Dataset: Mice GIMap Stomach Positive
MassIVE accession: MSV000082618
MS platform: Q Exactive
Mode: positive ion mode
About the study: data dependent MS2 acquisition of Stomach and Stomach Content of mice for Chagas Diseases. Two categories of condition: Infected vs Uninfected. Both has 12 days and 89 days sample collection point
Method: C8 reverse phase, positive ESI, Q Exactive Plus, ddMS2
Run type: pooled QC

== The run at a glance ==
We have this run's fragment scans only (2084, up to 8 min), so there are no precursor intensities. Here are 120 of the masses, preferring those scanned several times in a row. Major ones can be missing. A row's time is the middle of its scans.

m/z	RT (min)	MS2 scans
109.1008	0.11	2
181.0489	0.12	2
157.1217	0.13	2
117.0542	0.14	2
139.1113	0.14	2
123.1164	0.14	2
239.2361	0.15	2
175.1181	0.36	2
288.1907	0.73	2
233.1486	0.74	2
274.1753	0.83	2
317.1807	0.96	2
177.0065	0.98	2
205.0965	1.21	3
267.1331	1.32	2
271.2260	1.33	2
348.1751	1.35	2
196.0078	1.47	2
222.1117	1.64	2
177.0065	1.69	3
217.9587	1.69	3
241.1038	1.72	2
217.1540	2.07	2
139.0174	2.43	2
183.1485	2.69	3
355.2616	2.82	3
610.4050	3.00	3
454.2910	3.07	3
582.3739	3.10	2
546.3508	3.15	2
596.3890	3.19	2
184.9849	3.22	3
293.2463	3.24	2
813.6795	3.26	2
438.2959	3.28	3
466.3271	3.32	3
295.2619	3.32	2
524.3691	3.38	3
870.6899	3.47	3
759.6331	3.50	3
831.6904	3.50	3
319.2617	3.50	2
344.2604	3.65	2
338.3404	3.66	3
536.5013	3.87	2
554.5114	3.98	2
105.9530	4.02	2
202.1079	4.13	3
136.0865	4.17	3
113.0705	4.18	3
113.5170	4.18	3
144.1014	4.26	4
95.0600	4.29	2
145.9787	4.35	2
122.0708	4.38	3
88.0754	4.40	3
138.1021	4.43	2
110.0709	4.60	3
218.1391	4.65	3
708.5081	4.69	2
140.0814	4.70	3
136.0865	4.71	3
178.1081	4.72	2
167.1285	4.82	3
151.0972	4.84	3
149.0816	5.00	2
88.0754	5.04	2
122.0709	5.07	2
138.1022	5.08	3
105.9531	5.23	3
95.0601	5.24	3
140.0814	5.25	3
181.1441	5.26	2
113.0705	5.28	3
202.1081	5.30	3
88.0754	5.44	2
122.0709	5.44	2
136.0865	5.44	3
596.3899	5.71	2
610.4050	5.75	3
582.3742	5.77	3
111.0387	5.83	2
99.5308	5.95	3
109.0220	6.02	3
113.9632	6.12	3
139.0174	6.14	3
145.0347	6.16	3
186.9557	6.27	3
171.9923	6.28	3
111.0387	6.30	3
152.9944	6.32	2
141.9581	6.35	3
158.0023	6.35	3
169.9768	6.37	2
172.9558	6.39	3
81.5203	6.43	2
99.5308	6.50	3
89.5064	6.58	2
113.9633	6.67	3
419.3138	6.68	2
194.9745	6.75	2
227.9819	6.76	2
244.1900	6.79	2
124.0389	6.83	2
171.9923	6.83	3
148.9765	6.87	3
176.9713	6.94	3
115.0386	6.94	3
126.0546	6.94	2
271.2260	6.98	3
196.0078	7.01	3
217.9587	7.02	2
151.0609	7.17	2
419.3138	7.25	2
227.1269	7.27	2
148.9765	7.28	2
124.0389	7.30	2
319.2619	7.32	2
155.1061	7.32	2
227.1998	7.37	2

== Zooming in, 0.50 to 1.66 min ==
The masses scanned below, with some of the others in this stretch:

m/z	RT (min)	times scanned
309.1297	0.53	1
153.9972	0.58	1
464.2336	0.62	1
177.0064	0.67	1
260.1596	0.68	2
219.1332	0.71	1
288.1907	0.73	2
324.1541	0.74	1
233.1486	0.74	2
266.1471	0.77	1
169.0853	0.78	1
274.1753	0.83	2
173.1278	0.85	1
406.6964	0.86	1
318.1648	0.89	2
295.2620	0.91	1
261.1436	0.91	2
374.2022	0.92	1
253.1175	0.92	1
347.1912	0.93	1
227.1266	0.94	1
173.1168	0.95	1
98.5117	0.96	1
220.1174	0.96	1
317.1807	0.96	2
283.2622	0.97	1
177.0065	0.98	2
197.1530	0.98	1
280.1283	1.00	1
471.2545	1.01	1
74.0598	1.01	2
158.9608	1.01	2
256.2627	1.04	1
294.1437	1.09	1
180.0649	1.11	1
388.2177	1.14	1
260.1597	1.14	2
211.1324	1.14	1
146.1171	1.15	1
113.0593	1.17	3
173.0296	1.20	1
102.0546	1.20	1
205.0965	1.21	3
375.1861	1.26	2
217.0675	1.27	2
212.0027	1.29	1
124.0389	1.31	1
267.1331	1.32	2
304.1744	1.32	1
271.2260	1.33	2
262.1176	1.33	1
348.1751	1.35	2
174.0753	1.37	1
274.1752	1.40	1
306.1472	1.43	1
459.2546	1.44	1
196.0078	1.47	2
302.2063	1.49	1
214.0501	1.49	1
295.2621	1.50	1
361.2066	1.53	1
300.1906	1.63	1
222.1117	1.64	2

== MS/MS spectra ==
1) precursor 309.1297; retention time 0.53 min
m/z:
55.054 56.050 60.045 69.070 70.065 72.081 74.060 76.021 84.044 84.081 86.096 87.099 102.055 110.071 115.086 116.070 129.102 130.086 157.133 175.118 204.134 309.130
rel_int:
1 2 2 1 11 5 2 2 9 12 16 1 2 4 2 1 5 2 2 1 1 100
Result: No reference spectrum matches. Tentative formulas, best first: C12H17N6O4+ 0.30. Low-mass fragments fit 157.133 C8H17N2O+, 130.086 C6H12NO2+, 129.102 C6H13N2O+, 116.070 C5H10NO2+, 115.086 C5H11N2O+, 110.071 C5H8N3+, 102.055 C4H8NO2+, 86.096 C5H12N+, 84.081 C5H10N+, 84.044 C4H6NO+, 74.060 C3H8NO+, 72.081 C4H10N+, 70.065 C4H8N+, 69.070 C5H9+, 60.045 C2H6NO+, 56.050 C3H6N+, 55.054 C4H7+. Commonly read as 110.071 (histidine immonium), 86.096 (leucine or isoleucine immonium), 84.081 (lysine or pipecolate immonium), though other structures fit.

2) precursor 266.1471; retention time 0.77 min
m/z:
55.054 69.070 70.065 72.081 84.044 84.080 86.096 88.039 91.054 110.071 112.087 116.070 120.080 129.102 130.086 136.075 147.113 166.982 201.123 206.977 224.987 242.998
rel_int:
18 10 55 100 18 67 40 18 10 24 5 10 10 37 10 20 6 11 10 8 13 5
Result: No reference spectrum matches. Formula: undetermined. Low-mass fragments fit 147.113 C6H15N2O2+, 130.086 C6H12NO2+, 129.102 C6H13N2O+, 116.070 C5H10NO2+, 112.087 C5H10N3+, 110.071 C5H8N3+, 88.039 C3H6NO2+, 86.096 C5H12N+, 84.080 C5H10N+, 84.044 C4H6NO+, 72.081 C4H10N+, 70.065 C4H8N+, 69.070 C5H9+, 55.054 C4H7+. Commonly read as 110.071 (histidine immonium), 86.096 (leucine or isoleucine immonium), 84.080 (lysine or pipecolate immonium), though other structures fit.

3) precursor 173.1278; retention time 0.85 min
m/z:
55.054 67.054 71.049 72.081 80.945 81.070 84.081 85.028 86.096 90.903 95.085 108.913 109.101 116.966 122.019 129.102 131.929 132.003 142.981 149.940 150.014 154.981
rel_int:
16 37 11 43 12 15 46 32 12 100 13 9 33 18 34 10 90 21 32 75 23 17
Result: Ion formula C8H17N2O2+; adduct and structure open. This scan alone may not settle the call. Much of the strong signal is not assigned to this ion.

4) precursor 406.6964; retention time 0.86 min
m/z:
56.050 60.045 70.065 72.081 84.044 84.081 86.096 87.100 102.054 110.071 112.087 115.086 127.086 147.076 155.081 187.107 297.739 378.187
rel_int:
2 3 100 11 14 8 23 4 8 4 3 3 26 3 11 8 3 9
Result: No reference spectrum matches. Formula: undetermined. Low-mass fragments fit 155.081 C7H11N2O2+, 127.086 C6H11N2O+, 102.054 C4H8NO2+, 86.096 C5H12N+, 84.081 C5H10N+, 84.044 C4H6NO+, 72.081 C4H10N+, 70.065 C4H8N+. Commonly read as 86.096 (leucine or isoleucine immonium), 70.065 (proline immonium), though other structures fit.

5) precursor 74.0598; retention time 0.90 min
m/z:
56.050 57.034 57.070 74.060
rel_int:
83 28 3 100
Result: Ion formula C3H8NO+; adduct and structure open. Possibly formed in the source.
Assigned peaks: 74.060 C3H8NO+ precursor | 57.034 C3H5O+ loss of NH3 | 56.050 C3H6N+ loss of H2O

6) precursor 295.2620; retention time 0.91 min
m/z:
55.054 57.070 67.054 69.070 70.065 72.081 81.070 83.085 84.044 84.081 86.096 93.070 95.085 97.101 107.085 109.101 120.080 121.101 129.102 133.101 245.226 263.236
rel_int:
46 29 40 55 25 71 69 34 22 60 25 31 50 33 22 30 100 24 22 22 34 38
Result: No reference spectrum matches. Formula: undetermined. Precursor loses CH4O to 263.236. Low-mass fragments fit 121.101 C9H13+, 109.101 C8H13+, 107.085 C8H11+, 97.101 C7H13+, 95.085 C7H11+, 93.070 C7H9+, 86.096 C5H12N+, 84.081 C5H10N+, 84.044 C4H6NO+, 83.085 C6H11+, 81.070 C6H9+, 72.081 C4H10N+, 70.065 C4H8N+, 69.070 C5H9+, 67.054 C5H7+, 57.070 C4H9+, 55.054 C4H7+. Commonly read as 86.096 (leucine or isoleucine immonium), 84.081 (lysine or pipecolate immonium), 84.044 (glutamate or glutamine fragment), though other structures fit.

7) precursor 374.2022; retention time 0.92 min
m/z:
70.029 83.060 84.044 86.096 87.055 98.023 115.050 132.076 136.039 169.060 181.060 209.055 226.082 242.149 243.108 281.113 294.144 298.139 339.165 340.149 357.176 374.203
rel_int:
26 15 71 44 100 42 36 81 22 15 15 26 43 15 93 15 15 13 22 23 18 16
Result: Tentatively Asn-Gln-Ile, CCC(C)C(NC(=O)C(CCC(N)=O)NC(=O)C(N)CC(N)=O)C(=O)O or a related isomer (C15H27N5O6, [M+H]+). Likely class: Polypeptides.
Assigned peaks: 374.203 C15H28N5O6+ precursor | 357.176 C15H25N4O6+ loss of NH3 | 339.165 C15H23N4O5+ loss of H2O + NH3 | 298.139 C13H20N3O5+ loss of C2H8N2O | 294.144 C14H20N3O4+ | 281.113 C13H17N2O5+ | 243.108 C9H15N4O4+ | 242.149 C11H20N3O3+ | 226.082 C9H12N3O4+ | 181.060 C8H9N2O3+ | 169.060 C7H9N2O3+ | 136.039 C7H6NO2+ | 132.076 C4H10N3O2+ | 115.050 C4H7N2O2+ | 98.023 C4H4NO2+ | 87.055 C3H7N2O+ | 86.096 C5H12N+ | 84.044 C4H6NO+ | 83.060 C4H7N2+ | 70.029 C3H4NO+
Possible structures for C15H27N5O6 [M+H]+ (probability): Asn-Gln-Ile, CCC(C)C(NC(=O)C(CCC(N)=O)NC(=O)C(N)CC(N)=O)C(=O)O (20%) | Asn-Gln-Leu, CC(C)CC(NC(=O)C(CCC(N)=O)NC(=O)C(N)CC(N)=O)C(=O)O (11%) | something else (69%)

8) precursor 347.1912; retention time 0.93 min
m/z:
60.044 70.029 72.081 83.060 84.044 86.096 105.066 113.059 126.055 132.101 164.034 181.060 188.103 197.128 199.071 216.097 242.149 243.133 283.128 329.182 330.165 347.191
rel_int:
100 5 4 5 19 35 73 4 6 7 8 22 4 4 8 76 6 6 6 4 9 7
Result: C14H27N4O6+; most likely C14H26N4O6 as [M+H]+. No structure assigned. Likely class: Carboxylic acids and derivatives.
Assigned peaks: 347.191 C14H27N4O6+ precursor | 330.165 C14H24N3O6+ loss of NH3 | 329.182 C14H25N4O5+ loss of H2O | 283.128 C13H19N2O5+ | 243.133 C11H19N2O4+ | 242.149 C11H20N3O3+ | 216.097 C8H14N3O4+ | 199.071 C8H11N2O4+ | 197.128 C10H17N2O2+ | 181.060 C8H9N2O3+ | 164.034 C8H6NO3+ | 132.101 C6H14NO2+ | 126.055 C6H8NO2+ | 105.066 C3H9N2O2+ | 86.096 C5H12N+ | 84.044 C4H6NO+ | 83.060 C4H7N2+ | 72.081 C4H10N+ | 70.029 C3H4NO+ | 60.044 C2H6NO+
Possible structures for C14H26N4O6 [M+H]+ (probability): Ser-Gln-Leu, CC(C)CC(NC(=O)C(CCC(N)=O)NC(=O)C(N)CO)C(=O)O (27%) | Ser-Gln-Ile, CCC(C)C(NC(=O)C(CCC(N)=O)NC(=O)C(N)CO)C(=O)O (8%) | something else (65%)

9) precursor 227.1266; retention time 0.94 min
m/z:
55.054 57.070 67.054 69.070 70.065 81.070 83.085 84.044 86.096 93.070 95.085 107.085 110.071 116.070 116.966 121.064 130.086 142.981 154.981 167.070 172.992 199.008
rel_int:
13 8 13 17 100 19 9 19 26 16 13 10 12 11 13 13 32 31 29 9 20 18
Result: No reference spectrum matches. Formula: undetermined. Precursor loses C5H8O4 to 95.085, C6H10O4 to 81.070. Low-mass fragments fit 121.064 C8H9O+, 110.071 C5H8N3+, 107.085 C8H11+, 95.085 C7H11+, 93.070 C7H9+, 86.096 C5H12N+, 83.085 C6H11+, 81.070 C6H9+, 70.065 C4H8N+, 69.070 C5H9+, 67.054 C5H7+, 57.070 C4H9+, 55.054 C4H7+. Commonly read as 86.096 (leucine or isoleucine immonium), 70.065 (proline immonium), though other structures fit.

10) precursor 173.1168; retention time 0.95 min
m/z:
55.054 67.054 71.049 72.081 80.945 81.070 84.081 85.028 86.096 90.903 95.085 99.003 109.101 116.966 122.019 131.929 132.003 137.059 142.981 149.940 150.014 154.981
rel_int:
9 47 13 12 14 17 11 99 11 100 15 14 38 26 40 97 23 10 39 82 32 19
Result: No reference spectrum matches. Formula: undetermined. Precursor loses CH2O2 + H2O to 109.101. Low-mass fragments fit 109.101 C8H13+, 95.085 C7H11+, 85.028 C4H5O2+, 81.070 C6H9+, 71.049 C4H7O+, 67.054 C5H7+, 55.054 C4H7+.

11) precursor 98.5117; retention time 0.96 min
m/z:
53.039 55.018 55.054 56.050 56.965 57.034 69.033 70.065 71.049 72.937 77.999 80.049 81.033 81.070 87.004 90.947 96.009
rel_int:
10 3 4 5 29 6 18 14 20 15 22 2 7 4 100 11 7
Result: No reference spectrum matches. Formula: undetermined.

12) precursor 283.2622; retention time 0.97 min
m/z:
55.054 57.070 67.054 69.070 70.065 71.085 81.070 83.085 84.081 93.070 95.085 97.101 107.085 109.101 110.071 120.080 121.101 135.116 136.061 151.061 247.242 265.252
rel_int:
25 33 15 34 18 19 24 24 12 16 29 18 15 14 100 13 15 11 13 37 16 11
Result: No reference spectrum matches. Formula: undetermined. Precursor loses H2O to 265.252, 2 H2O to 247.242. Low-mass fragments fit 109.101 C8H13+, 97.101 C7H13+, 95.085 C7H11+, 83.085 C6H11+, 81.070 C6H9+, 71.085 C5H11+, 70.065 C4H8N+, 69.070 C5H9+, 67.054 C5H7+, 57.070 C4H9+, 55.054 C4H7+. Commonly read as 70.065 (proline immonium), though other structures fit.

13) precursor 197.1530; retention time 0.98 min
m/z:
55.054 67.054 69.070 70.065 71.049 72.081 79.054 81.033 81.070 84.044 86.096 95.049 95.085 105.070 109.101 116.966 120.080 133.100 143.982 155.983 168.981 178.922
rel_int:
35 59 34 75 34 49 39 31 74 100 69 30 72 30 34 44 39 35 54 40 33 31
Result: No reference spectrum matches. Formula: undetermined. Low-mass fragments fit 109.101 C8H13+, 95.085 C7H11+, 95.049 C6H7O+, 81.070 C6H9+, 81.033 C5H5O+, 79.054 C6H7+, 71.049 C4H7O+, 69.070 C5H9+, 67.054 C5H7+, 55.054 C4H7+.

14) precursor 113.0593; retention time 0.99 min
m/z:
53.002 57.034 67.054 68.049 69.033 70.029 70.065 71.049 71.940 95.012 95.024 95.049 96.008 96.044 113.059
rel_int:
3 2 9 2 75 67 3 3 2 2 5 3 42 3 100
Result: Ion formula C6H9O2+; adduct and structure open. Possibly formed in the source.

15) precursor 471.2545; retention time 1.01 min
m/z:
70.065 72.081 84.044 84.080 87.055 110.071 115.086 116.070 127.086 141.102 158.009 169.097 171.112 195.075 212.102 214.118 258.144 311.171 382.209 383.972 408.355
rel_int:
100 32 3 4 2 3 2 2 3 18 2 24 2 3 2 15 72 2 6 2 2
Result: Ion formula probably C20H35N6O7+.
Assigned peaks: 258.144 C11H20N3O4+ | 214.118 C9H16N3O3+ | 169.097 C8H13N2O2+ | 141.102 C7H13N2O+ | 84.080 C5H10N+ | 72.081 C4H10N+ | 70.065 C4H8N+

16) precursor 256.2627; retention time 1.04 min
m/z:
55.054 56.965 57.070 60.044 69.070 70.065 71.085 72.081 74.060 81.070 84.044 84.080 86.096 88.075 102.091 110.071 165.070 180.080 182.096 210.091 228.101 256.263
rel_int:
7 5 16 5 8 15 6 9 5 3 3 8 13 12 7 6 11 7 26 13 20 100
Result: Ion formula C16H34NO+; adduct and structure open.
Assigned peaks: 256.263 C16H34NO+ precursor | 102.091 C5H12NO+ | 88.075 C4H10NO+ | 86.096 C5H12N+ | 84.080 C5H10N+ | 81.070 C6H9+ | 74.060 C3H8NO+ | 72.081 C4H10N+ | 71.085 C5H11+ | 70.065 C4H8N+ | 69.070 C5H9+ | 60.044 C2H6NO+ | 57.070 C4H9+ | 55.054 C4H7+

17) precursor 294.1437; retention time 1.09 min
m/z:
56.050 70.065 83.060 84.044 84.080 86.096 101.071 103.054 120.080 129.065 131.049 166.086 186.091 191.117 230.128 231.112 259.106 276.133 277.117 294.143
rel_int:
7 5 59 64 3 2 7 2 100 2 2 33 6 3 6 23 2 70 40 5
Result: Tentatively Gln-Phe, NC(=O)CCC(N)C(=O)NC(Cc1ccccc1)C(=O)O or a related isomer (C14H19N3O4, [M+H]+). Likely class: Carboxylic acids and derivatives.
Assigned peaks: 294.143 C14H20N3O4+ precursor | 277.117 C14H17N2O4+ loss of NH3 | 276.133 C14H18N3O3+ loss of H2O | 231.112 C13H15N2O2+ loss of CH5NO2 | 230.128 C13H16N3O+ loss of CH2O2 + H2O | 186.091 C12H12NO+ | 166.086 C9H12NO2+ | 120.080 C8H10N+ | 101.071 C4H9N2O+ | 84.044 C4H6NO+ | 83.060 C4H7N2+ | 70.065 C4H8N+ | 56.050 C3H6N+

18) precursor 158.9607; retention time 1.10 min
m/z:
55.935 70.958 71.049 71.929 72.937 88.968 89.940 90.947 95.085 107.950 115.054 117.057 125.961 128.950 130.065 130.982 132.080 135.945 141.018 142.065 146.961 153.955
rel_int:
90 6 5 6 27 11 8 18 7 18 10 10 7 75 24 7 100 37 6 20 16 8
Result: Reads as inorganic or metal-containing ion.

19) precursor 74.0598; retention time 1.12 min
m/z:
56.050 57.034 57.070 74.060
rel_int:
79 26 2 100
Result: Tentatively Aminoacetone, CC(=O)CN (C3H7NO, [M+H]+).
Assigned peaks: 74.060 C3H8NO+ precursor | 57.034 C3H5O+ loss of NH3 | 56.050 C3H6N+ loss of H2O
Possible structures for C3H7NO [M+H]+ (probability): Aminoacetone, CC(=O)CN (52%) | something else (48%)

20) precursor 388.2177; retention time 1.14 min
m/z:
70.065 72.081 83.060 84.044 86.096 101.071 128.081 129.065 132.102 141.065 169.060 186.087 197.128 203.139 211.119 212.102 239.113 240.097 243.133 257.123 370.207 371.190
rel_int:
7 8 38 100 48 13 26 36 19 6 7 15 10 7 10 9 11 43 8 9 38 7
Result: C16H30N5O6+; most likely C16H29N5O6 as [M+H]+. No structure assigned.
Assigned peaks: 371.190 C16H27N4O6+ loss of NH3 | 370.207 C16H28N5O5+ loss of H2O | 257.123 C10H17N4O4+ | 243.133 C11H19N2O4+ | 240.097 C10H14N3O4+ | 239.113 C10H15N4O3+ | 212.102 C9H14N3O3+ | 211.119 C9H15N4O2+ | 203.139 C9H19N2O3+ | 197.128 C10H17N2O2+ | 186.087 C7H12N3O3+ | 169.060 C7H9N2O3+ | 141.065 C6H9N2O2+ | 132.102 C6H14NO2+ | 129.065 C5H9N2O2+ | 128.081 C5H10N3O+ | 101.071 C4H9N2O+ | 86.096 C5H12N+ | 84.044 C4H6NO+ | 83.060 C4H7N2+ | 72.081 C4H10N+ | 70.065 C4H8N+
Possible structures for C16H29N5O6 [M+H]+ (probability): Gln-Gln-Leu, CC(C)CC(NC(=O)C(CCC(N)=O)NC(=O)C(N)CCC(N)=O)C(=O)O (28%) | Gln-Gln-Ile, CCC(C)C(NC(=O)C(CCC(N)=O)NC(=O)C(N)CCC(N)=O)C(=O)O (15%) | something else (57%)

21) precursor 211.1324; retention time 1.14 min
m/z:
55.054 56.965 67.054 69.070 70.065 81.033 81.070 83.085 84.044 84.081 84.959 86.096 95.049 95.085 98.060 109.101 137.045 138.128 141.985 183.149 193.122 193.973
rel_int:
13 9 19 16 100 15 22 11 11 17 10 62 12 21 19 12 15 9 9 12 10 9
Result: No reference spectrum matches. Formula: undetermined. Precursor loses H2O to 193.122. Low-mass fragments fit 138.128 C9H16N+, 109.101 C8H13+, 95.085 C7H11+, 95.049 C6H7O+, 86.096 C5H12N+, 83.085 C6H11+, 81.070 C6H9+, 81.033 C5H5O+, 69.070 C5H9+, 67.054 C5H7+, 55.054 C4H7+. Commonly read as 86.096 (leucine or isoleucine immonium), though other structures fit.

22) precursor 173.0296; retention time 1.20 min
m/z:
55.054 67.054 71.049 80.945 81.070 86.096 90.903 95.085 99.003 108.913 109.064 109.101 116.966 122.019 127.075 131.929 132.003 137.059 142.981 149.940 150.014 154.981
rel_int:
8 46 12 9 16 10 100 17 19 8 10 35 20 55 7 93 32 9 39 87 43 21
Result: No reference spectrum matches. Formula: undetermined.

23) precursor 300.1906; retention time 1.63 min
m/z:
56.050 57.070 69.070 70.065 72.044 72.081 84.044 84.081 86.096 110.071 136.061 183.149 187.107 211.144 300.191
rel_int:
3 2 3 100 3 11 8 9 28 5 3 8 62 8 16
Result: C14H26N3O4+; most likely C14H25N3O4 as [M+H]+. No structure assigned.
Assigned peaks: 300.191 C14H26N3O4+ precursor | 211.144 C11H19N2O2+ loss of C3H7NO2 | 187.107 C8H15N2O3+ | 183.149 C10H19N2O+ | 110.071 C5H8N3+ | 86.096 C5H12N+ | 84.081 C5H10N+ | 84.044 C4H6NO+ | 72.081 C4H10N+ | 70.065 C4H8N+
Possible structures for C14H25N3O4 [M+H]+ (probability): Ile-Pro-Ala, CCC(C)C(N)C(=O)N1CCCC1C(=O)NC(C)C(=O)O (16%) | Leu-Pro-Ala, CC(C)CC(N)C(=O)N1CCCC1C(=O)NC(C)C(=O)O (11%) | something else (73%)

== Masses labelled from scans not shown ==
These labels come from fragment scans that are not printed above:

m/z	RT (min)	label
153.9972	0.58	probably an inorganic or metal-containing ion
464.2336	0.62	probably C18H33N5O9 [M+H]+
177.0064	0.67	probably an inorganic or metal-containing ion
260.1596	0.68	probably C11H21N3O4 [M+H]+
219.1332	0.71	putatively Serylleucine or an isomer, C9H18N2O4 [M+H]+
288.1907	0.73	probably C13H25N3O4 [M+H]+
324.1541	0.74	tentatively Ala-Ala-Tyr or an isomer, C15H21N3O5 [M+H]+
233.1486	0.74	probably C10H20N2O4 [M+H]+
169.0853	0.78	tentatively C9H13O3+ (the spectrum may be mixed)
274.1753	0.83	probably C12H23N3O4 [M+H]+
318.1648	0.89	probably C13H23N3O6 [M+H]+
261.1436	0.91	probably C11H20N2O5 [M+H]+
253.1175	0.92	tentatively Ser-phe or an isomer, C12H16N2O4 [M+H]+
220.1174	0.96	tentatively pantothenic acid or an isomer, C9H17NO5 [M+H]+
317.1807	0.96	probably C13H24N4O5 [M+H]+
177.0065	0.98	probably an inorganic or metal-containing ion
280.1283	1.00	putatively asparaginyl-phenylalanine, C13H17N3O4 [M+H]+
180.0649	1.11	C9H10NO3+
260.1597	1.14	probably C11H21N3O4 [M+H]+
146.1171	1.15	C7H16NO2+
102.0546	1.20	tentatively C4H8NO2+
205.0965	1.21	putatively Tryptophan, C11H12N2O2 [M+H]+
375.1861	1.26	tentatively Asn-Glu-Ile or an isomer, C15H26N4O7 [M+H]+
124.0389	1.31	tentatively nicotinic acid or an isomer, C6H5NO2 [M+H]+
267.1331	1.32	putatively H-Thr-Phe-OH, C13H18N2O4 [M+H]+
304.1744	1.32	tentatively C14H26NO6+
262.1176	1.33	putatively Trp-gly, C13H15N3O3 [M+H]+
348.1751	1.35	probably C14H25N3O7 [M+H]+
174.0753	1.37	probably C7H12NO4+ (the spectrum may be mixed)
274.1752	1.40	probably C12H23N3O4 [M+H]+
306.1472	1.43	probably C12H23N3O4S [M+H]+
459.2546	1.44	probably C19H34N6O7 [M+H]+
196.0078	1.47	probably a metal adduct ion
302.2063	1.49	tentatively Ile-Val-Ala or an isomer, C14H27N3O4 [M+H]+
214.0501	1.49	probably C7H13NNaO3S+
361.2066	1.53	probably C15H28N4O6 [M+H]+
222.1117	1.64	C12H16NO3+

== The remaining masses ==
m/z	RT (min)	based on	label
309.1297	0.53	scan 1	no label
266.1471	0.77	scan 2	no label
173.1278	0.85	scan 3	probably C8H17N2O2+ (the spectrum may be mixed)
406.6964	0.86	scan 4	no label
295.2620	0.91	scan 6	no label
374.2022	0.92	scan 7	tentatively Asn-Gln-Ile or an isomer, C15H27N5O6 [M+H]+
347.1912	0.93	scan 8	probably C14H26N4O6 [M+H]+
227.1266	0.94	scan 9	no label
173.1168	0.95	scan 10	no label
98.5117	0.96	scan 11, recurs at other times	no label (perhaps background, or a peak's tail)
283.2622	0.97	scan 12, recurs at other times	no label (perhaps background, or a peak's tail)
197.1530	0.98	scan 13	no label
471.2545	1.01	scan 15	tentatively C20H35N6O7+
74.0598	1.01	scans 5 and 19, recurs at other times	tentatively Aminoacetone, C3H7NO [M+H]+ (perhaps background, or a peak's tail)
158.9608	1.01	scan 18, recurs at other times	probably an inorganic or metal-containing ion (perhaps background, or a peak's tail)
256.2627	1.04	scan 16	C16H34NO+
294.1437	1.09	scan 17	tentatively Gln-Phe or an isomer, C14H19N3O4 [M+H]+
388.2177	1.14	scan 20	probably C16H29N5O6 [M+H]+
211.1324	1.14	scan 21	no label
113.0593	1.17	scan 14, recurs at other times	probably C6H9O2+ (perhaps background, or a peak's tail)
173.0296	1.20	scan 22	no label
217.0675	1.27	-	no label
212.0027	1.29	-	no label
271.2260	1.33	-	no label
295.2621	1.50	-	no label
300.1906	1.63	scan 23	probably C14H25N3O4 [M+H]+